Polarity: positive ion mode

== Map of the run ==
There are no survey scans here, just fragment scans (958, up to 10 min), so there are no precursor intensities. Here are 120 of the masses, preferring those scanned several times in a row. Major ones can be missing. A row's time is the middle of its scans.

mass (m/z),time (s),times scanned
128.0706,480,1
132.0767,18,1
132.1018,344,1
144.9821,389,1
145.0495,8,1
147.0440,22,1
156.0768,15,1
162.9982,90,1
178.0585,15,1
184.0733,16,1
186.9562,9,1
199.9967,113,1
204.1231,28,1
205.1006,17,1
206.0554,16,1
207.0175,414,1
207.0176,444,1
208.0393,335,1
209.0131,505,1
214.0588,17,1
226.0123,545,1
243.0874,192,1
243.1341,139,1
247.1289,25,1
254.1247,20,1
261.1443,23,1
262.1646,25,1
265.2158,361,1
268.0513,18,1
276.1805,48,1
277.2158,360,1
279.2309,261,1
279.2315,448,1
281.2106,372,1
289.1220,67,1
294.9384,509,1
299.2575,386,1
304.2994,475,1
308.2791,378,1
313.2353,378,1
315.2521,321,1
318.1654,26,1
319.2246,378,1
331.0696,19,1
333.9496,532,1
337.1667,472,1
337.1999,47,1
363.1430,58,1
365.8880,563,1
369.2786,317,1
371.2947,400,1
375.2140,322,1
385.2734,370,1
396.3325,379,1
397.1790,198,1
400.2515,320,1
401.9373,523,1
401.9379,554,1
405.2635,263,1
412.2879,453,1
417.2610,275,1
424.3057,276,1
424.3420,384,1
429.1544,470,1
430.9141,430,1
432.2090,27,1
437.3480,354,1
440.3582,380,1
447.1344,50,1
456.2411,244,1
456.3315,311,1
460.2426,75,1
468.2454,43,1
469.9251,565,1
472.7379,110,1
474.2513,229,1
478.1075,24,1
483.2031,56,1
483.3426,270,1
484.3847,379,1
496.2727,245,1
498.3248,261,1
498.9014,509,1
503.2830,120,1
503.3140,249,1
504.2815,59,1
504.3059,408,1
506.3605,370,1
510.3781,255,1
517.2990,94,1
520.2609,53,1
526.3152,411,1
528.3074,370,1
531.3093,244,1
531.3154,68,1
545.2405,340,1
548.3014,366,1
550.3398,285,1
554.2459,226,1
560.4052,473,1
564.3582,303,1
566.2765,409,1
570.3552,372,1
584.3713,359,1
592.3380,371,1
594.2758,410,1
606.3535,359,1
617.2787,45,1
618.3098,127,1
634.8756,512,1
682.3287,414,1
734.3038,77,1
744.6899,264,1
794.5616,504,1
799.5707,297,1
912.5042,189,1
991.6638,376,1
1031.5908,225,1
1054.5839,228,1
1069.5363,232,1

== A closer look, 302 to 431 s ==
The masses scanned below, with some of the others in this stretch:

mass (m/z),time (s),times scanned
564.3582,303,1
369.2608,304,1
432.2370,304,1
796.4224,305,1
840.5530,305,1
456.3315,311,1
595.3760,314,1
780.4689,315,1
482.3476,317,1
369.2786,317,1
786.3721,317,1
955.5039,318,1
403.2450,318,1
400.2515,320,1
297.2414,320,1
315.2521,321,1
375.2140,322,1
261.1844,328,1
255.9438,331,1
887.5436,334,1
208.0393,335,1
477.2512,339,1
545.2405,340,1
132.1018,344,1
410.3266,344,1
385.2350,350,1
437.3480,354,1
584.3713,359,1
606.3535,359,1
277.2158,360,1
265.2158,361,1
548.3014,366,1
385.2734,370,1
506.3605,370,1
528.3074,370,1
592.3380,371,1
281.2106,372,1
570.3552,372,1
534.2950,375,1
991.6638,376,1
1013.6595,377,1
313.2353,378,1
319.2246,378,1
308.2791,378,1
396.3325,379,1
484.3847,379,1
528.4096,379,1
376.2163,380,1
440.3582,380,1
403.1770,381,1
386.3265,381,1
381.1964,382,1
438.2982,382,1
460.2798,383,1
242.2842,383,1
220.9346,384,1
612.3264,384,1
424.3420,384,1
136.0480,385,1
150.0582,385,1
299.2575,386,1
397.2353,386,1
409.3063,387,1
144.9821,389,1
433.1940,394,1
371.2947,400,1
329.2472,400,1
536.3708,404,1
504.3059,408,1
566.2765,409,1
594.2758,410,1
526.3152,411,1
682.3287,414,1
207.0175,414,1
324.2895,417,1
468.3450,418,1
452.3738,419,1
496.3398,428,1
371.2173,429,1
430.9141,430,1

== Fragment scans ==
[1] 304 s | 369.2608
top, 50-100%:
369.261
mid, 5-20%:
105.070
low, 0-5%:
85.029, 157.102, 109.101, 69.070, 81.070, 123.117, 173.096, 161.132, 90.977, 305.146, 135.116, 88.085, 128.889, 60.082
Likely formula C19H38O5 ([M+Na]+, ion C19H38NaO5+). Likely class: Fatty Acyls. Another ion of the same compound would help confirm this.
Peak assignments:
- 369.261 C19H38NaO5+ (precursor)
- 161.132 C12H17+
- 157.102 C12H13+
- 123.117 C9H15+
- 109.101 C8H13+
- 105.070 C8H9+
- 85.029 C4H5O2+
- 81.070 C6H9+
- 69.070 C5H9+

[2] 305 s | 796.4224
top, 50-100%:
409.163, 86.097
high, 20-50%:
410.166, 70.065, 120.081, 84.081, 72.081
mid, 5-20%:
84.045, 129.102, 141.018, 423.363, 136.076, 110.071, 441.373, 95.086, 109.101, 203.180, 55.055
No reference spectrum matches. No confident formula. Small ions: 136.076 C8H10NO+, 129.102 C6H13N2O+, 120.081 C8H10N+, 110.071 C5H8N3+, 109.101 C8H13+, 95.086 C7H11+, 86.097 C5H12N+, 84.081 C5H10N+, 84.045 C4H6NO+, 72.081 C4H10N+, 70.065 C4H8N+, 55.055 C4H7+. Commonly read as 120.081 (phenylalanine immonium), 86.097 (leucine or isoleucine immonium), 84.081 (lysine or pipecolate immonium), though other structures fit.

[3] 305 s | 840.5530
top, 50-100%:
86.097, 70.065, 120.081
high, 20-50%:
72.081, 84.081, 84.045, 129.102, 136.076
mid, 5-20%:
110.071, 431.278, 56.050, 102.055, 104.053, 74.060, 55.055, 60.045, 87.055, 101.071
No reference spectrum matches. No confident formula. Small ions: 136.076 C8H10NO+, 129.102 C6H13N2O+, 120.081 C8H10N+, 110.071 C5H8N3+, 102.055 C4H8NO2+, 101.071 C4H9N2O+, 87.055 C3H7N2O+, 86.097 C5H12N+, 84.081 C5H10N+, 84.045 C4H6NO+, 74.060 C3H8NO+, 72.081 C4H10N+, 70.065 C4H8N+, 60.045 C2H6NO+, 56.050 C3H6N+, 55.055 C4H7+. Commonly read as 136.076 (tyrosine immonium), 120.081 (phenylalanine immonium), 86.097 (leucine or isoleucine immonium), though other structures fit.

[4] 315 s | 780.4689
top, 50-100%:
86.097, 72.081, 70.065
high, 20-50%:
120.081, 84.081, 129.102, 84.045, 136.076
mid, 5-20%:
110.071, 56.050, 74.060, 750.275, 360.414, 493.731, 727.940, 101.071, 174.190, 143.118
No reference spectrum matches. No confident formula. Small ions: 143.118 C7H15N2O+, 136.076 C8H10NO+, 129.102 C6H13N2O+, 120.081 C8H10N+, 110.071 C5H8N3+, 101.071 C4H9N2O+, 86.097 C5H12N+, 84.081 C5H10N+, 84.045 C4H6NO+, 74.060 C3H8NO+, 72.081 C4H10N+, 70.065 C4H8N+, 56.050 C3H6N+. Commonly read as 136.076 (tyrosine immonium), 120.081 (phenylalanine immonium), 110.071 (histidine immonium), though other structures fit.

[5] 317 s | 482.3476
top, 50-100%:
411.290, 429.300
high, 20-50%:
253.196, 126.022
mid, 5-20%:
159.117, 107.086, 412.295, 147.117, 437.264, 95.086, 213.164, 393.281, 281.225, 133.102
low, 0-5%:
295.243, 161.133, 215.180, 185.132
Likely formula C27H44O6 ([M+NH4]+, ion C27H48NO6+). Likely class: Steroids and steroid derivatives.
Peak assignments:
- 429.300 C27H41O4+ (loss of 2 H2O + NH3)
- 411.290 C27H39O3+
- 393.281 C27H37O2+
- 253.196 C19H25+
- 215.180 C16H23+
- 213.164 C16H21+
- 185.132 C14H17+
- 161.133 C12H17+
- 159.117 C12H15+
- 147.117 C11H15+
- 133.102 C10H13+
- 107.086 C8H11+
- 95.086 C7H11+

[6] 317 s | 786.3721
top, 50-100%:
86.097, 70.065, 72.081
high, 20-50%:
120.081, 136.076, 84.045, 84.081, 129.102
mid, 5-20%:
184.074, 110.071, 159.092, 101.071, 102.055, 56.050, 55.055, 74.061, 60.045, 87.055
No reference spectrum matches. No confident formula. Small ions: 159.092 C10H11N2+, 136.076 C8H10NO+, 129.102 C6H13N2O+, 120.081 C8H10N+, 110.071 C5H8N3+, 102.055 C4H8NO2+, 101.071 C4H9N2O+, 87.055 C3H7N2O+, 86.097 C5H12N+, 84.081 C5H10N+, 84.045 C4H6NO+, 74.061 C3H8NO+, 72.081 C4H10N+, 70.065 C4H8N+, 60.045 C2H6NO+, 56.050 C3H6N+, 55.055 C4H7+. Commonly read as 159.092 (tryptophan immonium), 136.076 (tyrosine immonium), 120.081 (phenylalanine immonium), though other structures fit.

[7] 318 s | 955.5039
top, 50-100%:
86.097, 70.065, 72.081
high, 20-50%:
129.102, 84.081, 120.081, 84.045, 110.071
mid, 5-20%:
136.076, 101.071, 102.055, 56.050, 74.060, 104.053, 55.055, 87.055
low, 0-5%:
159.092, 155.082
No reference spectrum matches. No confident formula. Small ions: 136.076 C8H10NO+, 129.102 C6H13N2O+, 120.081 C8H10N+, 110.071 C5H8N3+, 102.055 C4H8NO2+, 101.071 C4H9N2O+, 87.055 C3H7N2O+, 86.097 C5H12N+, 84.081 C5H10N+, 84.045 C4H6NO+, 74.060 C3H8NO+, 72.081 C4H10N+, 70.065 C4H8N+, 56.050 C3H6N+, 55.055 C4H7+. Commonly read as 136.076 (tyrosine immonium), 120.081 (phenylalanine immonium), 110.071 (histidine immonium), though other structures fit.

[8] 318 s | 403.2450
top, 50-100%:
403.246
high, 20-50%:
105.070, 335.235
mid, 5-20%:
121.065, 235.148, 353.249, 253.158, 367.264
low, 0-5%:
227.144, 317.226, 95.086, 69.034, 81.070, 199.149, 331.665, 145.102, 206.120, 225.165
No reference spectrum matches. No confident formula. Small ions: 105.070 C8H9+, 95.086 C7H11+, 81.070 C6H9+, 69.034 C4H5O+.

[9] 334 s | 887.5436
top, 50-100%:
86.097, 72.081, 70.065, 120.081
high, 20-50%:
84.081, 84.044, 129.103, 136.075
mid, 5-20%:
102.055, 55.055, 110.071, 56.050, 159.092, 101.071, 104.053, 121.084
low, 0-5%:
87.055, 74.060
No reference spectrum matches. No confident formula. Small ions: 159.092 C10H11N2+, 129.103 C6H13N2O+, 120.081 C8H10N+, 110.071 C5H8N3+, 102.055 C4H8NO2+, 101.071 C4H9N2O+, 86.097 C5H12N+, 84.081 C5H10N+, 84.044 C4H6NO+, 72.081 C4H10N+, 70.065 C4H8N+, 56.050 C3H6N+, 55.055 C4H7+. Commonly read as 120.081 (phenylalanine immonium), 86.097 (leucine or isoleucine immonium), 84.081 (lysine or pipecolate immonium), though other structures fit.

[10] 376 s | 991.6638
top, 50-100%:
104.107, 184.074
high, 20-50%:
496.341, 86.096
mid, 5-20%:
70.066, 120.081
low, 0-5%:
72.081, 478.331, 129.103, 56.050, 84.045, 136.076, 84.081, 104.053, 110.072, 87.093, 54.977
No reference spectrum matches. No confident formula. Small ions: 120.081 C8H10N+, 104.107 C5H14NO+, 86.096 C5H12N+, 70.066 C4H8N+. Commonly read as 104.107 (choline), though other structures fit.

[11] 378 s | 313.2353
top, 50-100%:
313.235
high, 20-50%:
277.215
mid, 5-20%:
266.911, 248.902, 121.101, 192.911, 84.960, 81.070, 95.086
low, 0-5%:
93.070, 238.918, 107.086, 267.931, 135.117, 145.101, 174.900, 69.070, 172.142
The ion is C16H34NaO4+. Another ion of the same compound would help confirm this.

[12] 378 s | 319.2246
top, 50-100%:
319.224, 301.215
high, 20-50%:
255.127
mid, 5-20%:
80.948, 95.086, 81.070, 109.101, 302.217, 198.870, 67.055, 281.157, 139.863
Likely formula C18H32O3 ([M+Na]+, ion C18H32NaO3+).
Peak assignments:
- 319.224 C18H32NaO3+ (precursor)
- 301.215 C18H30NaO2+ (loss of H2O)
- 109.101 C8H13+
- 95.086 C7H11+
- 81.070 C6H9+
- 67.055 C5H7+

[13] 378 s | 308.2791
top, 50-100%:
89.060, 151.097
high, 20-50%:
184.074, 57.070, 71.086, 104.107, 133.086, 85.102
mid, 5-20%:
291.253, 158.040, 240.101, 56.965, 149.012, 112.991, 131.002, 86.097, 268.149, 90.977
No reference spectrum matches. No confident formula. Precursor loses NH3 to 291.253. Small ions: 151.097 C6H15O4+, 104.107 C5H14NO+, 89.060 C4H9O2+, 86.097 C5H12N+, 85.102 C6H13+, 71.086 C5H11+, 57.070 C4H9+. Commonly read as 104.107 (choline), 89.060 (polyethylene glycol unit), though other structures fit.

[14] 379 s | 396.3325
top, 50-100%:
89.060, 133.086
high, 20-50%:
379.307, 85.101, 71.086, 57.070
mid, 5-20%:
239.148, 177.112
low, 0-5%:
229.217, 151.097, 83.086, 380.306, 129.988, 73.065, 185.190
[M+NH4]+ of C20H42O6; a weak lead is 2-[2-[2-[2-(2-decoxyethoxy)ethoxy]ethoxy]ethoxy]ethanol, CCCCCCCCCCOCCOCCOCCOCCOCCO or something close to it. Likely class: Organooxygen compounds.
Peak assignments:
- 379.307 C20H43O6+ (loss of NH3)
- 239.148 C10H23O6+
- 177.112 C8H17O4+
- 133.086 C6H13O3+
- 89.060 C4H9O2+
- 85.101 C6H13+
- 71.086 C5H11+
- 57.070 C4H9+

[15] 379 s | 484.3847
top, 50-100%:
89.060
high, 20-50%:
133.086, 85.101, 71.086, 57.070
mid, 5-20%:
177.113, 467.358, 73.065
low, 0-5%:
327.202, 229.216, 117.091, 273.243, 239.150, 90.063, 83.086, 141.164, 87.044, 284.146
[M+NH4]+ of C24H50O8; a weak lead is CCCCCCCCCCOCCOCCOCCOCCOCCOCCOCCO or something close to it. Likely class: Organooxygen compounds.
Peak assignments:
- 467.358 C24H51O8+ (loss of NH3)
- 177.113 C8H17O4+
- 133.086 C6H13O3+
- 89.060 C4H9O2+
- 85.101 C6H13+
- 73.065 C4H9O+
- 71.086 C5H11+
- 57.070 C4H9+

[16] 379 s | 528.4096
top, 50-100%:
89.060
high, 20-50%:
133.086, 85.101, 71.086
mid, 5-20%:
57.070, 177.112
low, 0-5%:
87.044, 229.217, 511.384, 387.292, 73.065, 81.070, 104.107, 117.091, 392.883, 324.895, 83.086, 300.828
Likely CCCCCCCCCCOCCOCCOCCOCCOCCOCCOCCOCCO or a close isomer (C26H54O9, [M+NH4]+). Likely class: Organooxygen compounds.
Peak assignments:
- 511.384 C26H55O9+ (loss of NH3)
- 229.217 C14H29O2+
- 177.112 C8H17O4+
- 133.086 C6H13O3+
- 89.060 C4H9O2+
- 87.044 C4H7O2+
- 85.101 C6H13+
- 71.086 C5H11+
- 57.070 C4H9+

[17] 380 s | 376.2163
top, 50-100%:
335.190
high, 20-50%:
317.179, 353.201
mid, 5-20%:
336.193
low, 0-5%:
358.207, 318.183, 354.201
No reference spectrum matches. No confident formula.

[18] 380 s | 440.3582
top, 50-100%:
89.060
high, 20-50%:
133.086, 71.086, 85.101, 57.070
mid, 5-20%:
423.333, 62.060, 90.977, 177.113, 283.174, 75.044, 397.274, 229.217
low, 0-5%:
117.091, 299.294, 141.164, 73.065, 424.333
[M+NH4]+ of C22H46O7; a weak lead is CCCCCCCCCCOCCOCCOCCOCCOCCOCCO or something close to it. Likely class: Organooxygen compounds.
Peak assignments:
- 423.333 C22H47O7+ (loss of NH3)
- 283.174 C12H27O7+
- 229.217 C14H29O2+
- 177.113 C8H17O4+
- 133.086 C6H13O3+
- 89.060 C4H9O2+
- 85.101 C6H13+
- 75.044 C3H7O2+
- 71.086 C5H11+
- 57.070 C4H9+

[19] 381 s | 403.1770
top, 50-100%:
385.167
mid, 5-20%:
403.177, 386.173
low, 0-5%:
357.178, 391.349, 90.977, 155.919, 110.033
Probably not a sample metabolite as such: iron adduct ion, FeC18H35O6+.

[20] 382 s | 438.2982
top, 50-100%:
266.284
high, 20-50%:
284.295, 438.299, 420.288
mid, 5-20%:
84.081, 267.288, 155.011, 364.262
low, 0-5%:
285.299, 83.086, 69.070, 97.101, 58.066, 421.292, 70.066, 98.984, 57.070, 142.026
LPE O-16:1, C21H44NO6P, [M+H]+ (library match). (ether lysophosphatidylethanolamine).
Peak assignments:
- 438.299 C21H45NO6P+ (precursor)
- 420.288 C21H43NO5P+ (loss of H2O)
- 364.262 C18H39NO4P+ (loss of C3H6O2)
- 284.295 C18H38NO+
- 266.284 C18H36N+
- 155.011 C3H8O5P+
- 142.026 C2H9NO4P+
- 98.984 H4O4P+
- 97.101 C7H13+
- 84.081 C5H10N+
- 83.086 C6H11+

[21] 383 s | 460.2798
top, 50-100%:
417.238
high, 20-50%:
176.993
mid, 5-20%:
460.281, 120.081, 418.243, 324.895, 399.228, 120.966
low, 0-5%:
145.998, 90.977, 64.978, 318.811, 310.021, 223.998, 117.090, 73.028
Comes out with scan 20, and the two masses fit one molecule, C21H44NO6P, as [M+H]+ there and [M+Na]+ here. Tentatively the lipid LPE O-16:1 (C21H44NO6P, [M+Na]+).
Peak assignments:
- 460.281 C21H44NNaO6P+ (precursor)
- 417.238 C19H39NaO6P+ (loss of C2H5N)
- 399.228 C19H37NaO5P+ (loss of C2H7NO)
- 176.993 C3H7NaO5P+
- 145.998 C2H6NNaO3P+
- 120.081 C8H10N+

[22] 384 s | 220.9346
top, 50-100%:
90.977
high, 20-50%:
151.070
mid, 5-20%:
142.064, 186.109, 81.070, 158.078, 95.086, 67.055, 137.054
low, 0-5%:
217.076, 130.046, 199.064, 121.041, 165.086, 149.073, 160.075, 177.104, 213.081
Likely inorganic or metal-containing ion. A better scan would help confirm this.

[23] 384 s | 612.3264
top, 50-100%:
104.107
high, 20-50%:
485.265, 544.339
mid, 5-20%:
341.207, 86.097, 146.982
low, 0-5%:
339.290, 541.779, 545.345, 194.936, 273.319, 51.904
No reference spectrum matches. No confident formula. Small ions: 104.107 C5H14NO+, 86.097 C5H12N+. Commonly read as 104.107 (choline), though other structures fit.

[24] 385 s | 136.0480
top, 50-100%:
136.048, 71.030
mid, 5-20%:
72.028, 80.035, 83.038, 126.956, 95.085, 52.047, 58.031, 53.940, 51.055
Tentative composition C4H7N3NaO+. Another ion of the same compound would help confirm this.

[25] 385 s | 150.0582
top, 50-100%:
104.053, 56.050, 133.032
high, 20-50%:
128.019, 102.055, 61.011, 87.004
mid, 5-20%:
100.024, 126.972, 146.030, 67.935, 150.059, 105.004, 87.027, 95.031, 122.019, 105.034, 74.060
Likely Methionine, CSCCC(N)C(=O)O or a close isomer (C5H11NO2S, [M+H]+). Likely class: Carboxylic acids and derivatives.
Ranked candidates for C5H11NO2S [M+H]+:
- Methionine, CSCCC(N)C(=O)O: 0.44
- something else: 0.56
Peak assignments:
- 150.059 C5H12NO2S+ (precursor)
- 133.032 C5H9O2S+ (loss of NH3)
- 104.053 C4H10NS+ (loss of CH2O2)
- 102.055 C4H8NO2+ (loss of CH4S)
- 87.027 C4H7S+ (loss of CH5NO2)
- 74.060 C3H8NO+ (loss of C2H4OS)
- 61.011 C2H5S+ (loss of C3H7NO2)
- 56.050 C3H6N+ (loss of C2H6O2S)

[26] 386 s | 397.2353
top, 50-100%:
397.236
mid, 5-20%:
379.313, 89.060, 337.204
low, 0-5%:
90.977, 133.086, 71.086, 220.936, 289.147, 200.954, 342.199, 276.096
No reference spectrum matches. No confident formula. Small ions: 133.086 C6H13O3+, 89.060 C4H9O2+, 71.086 C5H11+. Commonly read as 133.086 (polyethylene glycol unit), 89.060 (polyethylene glycol unit), though other structures fit.

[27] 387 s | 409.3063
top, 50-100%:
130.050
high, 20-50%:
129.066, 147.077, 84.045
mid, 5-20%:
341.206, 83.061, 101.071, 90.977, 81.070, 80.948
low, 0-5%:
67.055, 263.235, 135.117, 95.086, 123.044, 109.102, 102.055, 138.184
Tentatively the lipid FA 18:2 amide of glutamine (C23H40N2O4, [M+H]+).
Peak assignments:
- 147.077 C5H11N2O3+
- 130.050 C5H8NO3+
- 129.066 C5H9N2O2+
- 101.071 C4H9N2O+
- 84.045 C4H6NO+
- 83.061 C4H7N2+
- 81.070 C6H9+

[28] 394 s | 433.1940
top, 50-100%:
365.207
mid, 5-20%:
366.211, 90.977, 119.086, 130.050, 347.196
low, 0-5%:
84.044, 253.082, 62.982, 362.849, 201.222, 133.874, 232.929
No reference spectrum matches. No confident formula. Small ions: 130.050 C5H8NO3+, 119.086 C9H11+.

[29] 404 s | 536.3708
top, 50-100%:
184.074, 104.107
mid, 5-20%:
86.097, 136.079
Likely the lipid LPC 19:1 (C27H54NO7P, [M+H]+).
Peak assignments:
- 184.074 C5H15NO4P+
- 104.107 C5H14NO+
- 86.097 C5H12N+

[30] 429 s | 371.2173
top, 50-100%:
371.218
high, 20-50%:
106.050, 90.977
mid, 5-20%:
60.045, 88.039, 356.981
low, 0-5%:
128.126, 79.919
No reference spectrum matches. No confident formula. Small ions: 106.050 C3H8NO3+, 88.039 C3H6NO2+, 60.045 C2H6NO+.

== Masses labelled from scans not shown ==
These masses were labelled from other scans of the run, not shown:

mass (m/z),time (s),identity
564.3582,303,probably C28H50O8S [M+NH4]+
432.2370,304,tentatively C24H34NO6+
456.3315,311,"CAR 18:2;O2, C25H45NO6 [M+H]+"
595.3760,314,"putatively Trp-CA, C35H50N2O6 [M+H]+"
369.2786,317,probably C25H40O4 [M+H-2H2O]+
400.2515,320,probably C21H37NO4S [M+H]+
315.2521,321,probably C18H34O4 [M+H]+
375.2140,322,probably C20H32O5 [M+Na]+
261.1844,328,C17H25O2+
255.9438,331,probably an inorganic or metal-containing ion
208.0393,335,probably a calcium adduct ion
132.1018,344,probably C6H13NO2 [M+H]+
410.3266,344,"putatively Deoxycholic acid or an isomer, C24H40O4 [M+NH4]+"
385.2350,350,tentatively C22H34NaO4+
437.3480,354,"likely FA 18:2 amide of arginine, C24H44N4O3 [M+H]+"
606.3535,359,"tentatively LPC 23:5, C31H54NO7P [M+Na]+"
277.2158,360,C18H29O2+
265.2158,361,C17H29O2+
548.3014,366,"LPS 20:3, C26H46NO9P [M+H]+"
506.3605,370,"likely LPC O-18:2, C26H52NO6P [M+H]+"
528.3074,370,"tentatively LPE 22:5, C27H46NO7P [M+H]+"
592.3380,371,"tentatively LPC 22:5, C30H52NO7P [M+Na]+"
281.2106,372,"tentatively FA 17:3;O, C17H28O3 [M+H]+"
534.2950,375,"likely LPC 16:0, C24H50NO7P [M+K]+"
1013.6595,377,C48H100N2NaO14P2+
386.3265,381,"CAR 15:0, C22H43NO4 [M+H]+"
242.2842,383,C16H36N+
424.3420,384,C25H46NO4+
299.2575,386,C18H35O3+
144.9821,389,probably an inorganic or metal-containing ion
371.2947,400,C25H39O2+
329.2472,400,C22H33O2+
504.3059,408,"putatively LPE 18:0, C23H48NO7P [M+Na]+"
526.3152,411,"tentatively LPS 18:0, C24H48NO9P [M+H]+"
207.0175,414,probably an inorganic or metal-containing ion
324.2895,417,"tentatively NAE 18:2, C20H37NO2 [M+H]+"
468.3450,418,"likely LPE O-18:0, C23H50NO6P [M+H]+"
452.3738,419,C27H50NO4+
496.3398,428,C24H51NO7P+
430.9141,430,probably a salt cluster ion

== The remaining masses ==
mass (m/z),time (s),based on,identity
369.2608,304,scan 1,probably C19H38O5 [M+Na]+
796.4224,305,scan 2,unlabelled
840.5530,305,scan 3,unlabelled
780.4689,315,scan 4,unlabelled
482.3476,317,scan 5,probably C27H44O6 [M+NH4]+
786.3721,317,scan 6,unlabelled
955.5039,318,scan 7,unlabelled
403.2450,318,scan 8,unlabelled
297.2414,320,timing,probably [M+H-H2O]+ of the molecule that gives 315.2521 (C18H34O4)
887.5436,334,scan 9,unlabelled
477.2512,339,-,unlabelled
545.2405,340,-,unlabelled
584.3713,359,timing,probably [M+H]+ of the molecule that gives 606.3535 (tentatively LPC 23:5)
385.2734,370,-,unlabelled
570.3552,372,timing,probably [M+H]+ of the molecule that gives 592.3380 (tentatively LPC 22:5)
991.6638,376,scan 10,unlabelled
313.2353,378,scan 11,probably C16H34NaO4+
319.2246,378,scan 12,probably C18H32O3 [M+Na]+
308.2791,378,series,"probably an ethoxylated polymer, in a series with steps of C2H4O"
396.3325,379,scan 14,"tentatively 2-[2-[2-[2-(2-decoxyethoxy)ethoxy]ethoxy]ethoxy]ethanol or an isomer, C20H42O6 [M+NH4]+, usually a lab contaminant"
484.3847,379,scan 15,"tentatively CCCCCCCCCCOCCOCCOCCOCCOCCOCCOCCO or an isomer, C24H50O8 [M+NH4]+, usually a lab contaminant"
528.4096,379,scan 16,"likely CCCCCCCCCCOCCOCCOCCOCCOCCOCCOCCOCCO or an isomer, C26H54O9 [M+NH4]+, usually a lab contaminant"
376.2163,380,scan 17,unlabelled
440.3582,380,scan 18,"tentatively CCCCCCCCCCOCCOCCOCCOCCOCCOCCO or an isomer, C22H46O7 [M+NH4]+, usually a lab contaminant"
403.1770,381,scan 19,probably an iron adduct ion
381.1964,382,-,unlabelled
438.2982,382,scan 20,"putatively LPE O-16:1, C21H44NO6P [M+H]+"
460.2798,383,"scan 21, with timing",probably [M+Na]+ of the molecule that gives 438.2982 (putatively LPE O-16:1)
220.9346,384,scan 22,probably an inorganic or metal-containing ion
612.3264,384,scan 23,unlabelled
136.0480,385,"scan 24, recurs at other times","tentatively C4H7N3NaO+ (perhaps background, or a peak's tail)"
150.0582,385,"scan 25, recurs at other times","likely Methionine or an isomer, C5H11NO2S [M+H]+ (perhaps background, or a peak's tail)"
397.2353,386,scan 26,unlabelled
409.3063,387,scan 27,"tentatively FA 18:2 amide of glutamine, C23H40N2O4 [M+H]+"
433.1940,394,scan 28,unlabelled
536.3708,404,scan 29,"likely LPC 19:1, C27H54NO7P [M+H]+"
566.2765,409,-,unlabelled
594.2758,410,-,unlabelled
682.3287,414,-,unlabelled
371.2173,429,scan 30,unlabelled

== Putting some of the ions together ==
- At 321 s, 2 masses probably come from one molecule, C18H34O4: 315.2521 [M+H]+ and 297.2414 [M+H-H2O]+.
- At 359 s, 2 masses probably come from one molecule, tentatively LPC 23:5 (C31H54NO7P): 606.3535 [M+Na]+ and 584.3713 [M+H]+.
- At 371 s, 2 masses probably come from one molecule, tentatively LPC 22:5 (C30H52NO7P): 592.3380 [M+Na]+ and 570.3552 [M+H]+.
- At 382 s, 2 masses probably come from one molecule, putatively LPE O-16:1 (C21H44NO6P): 438.2982 [M+H]+ and 460.2798 [M+Na]+.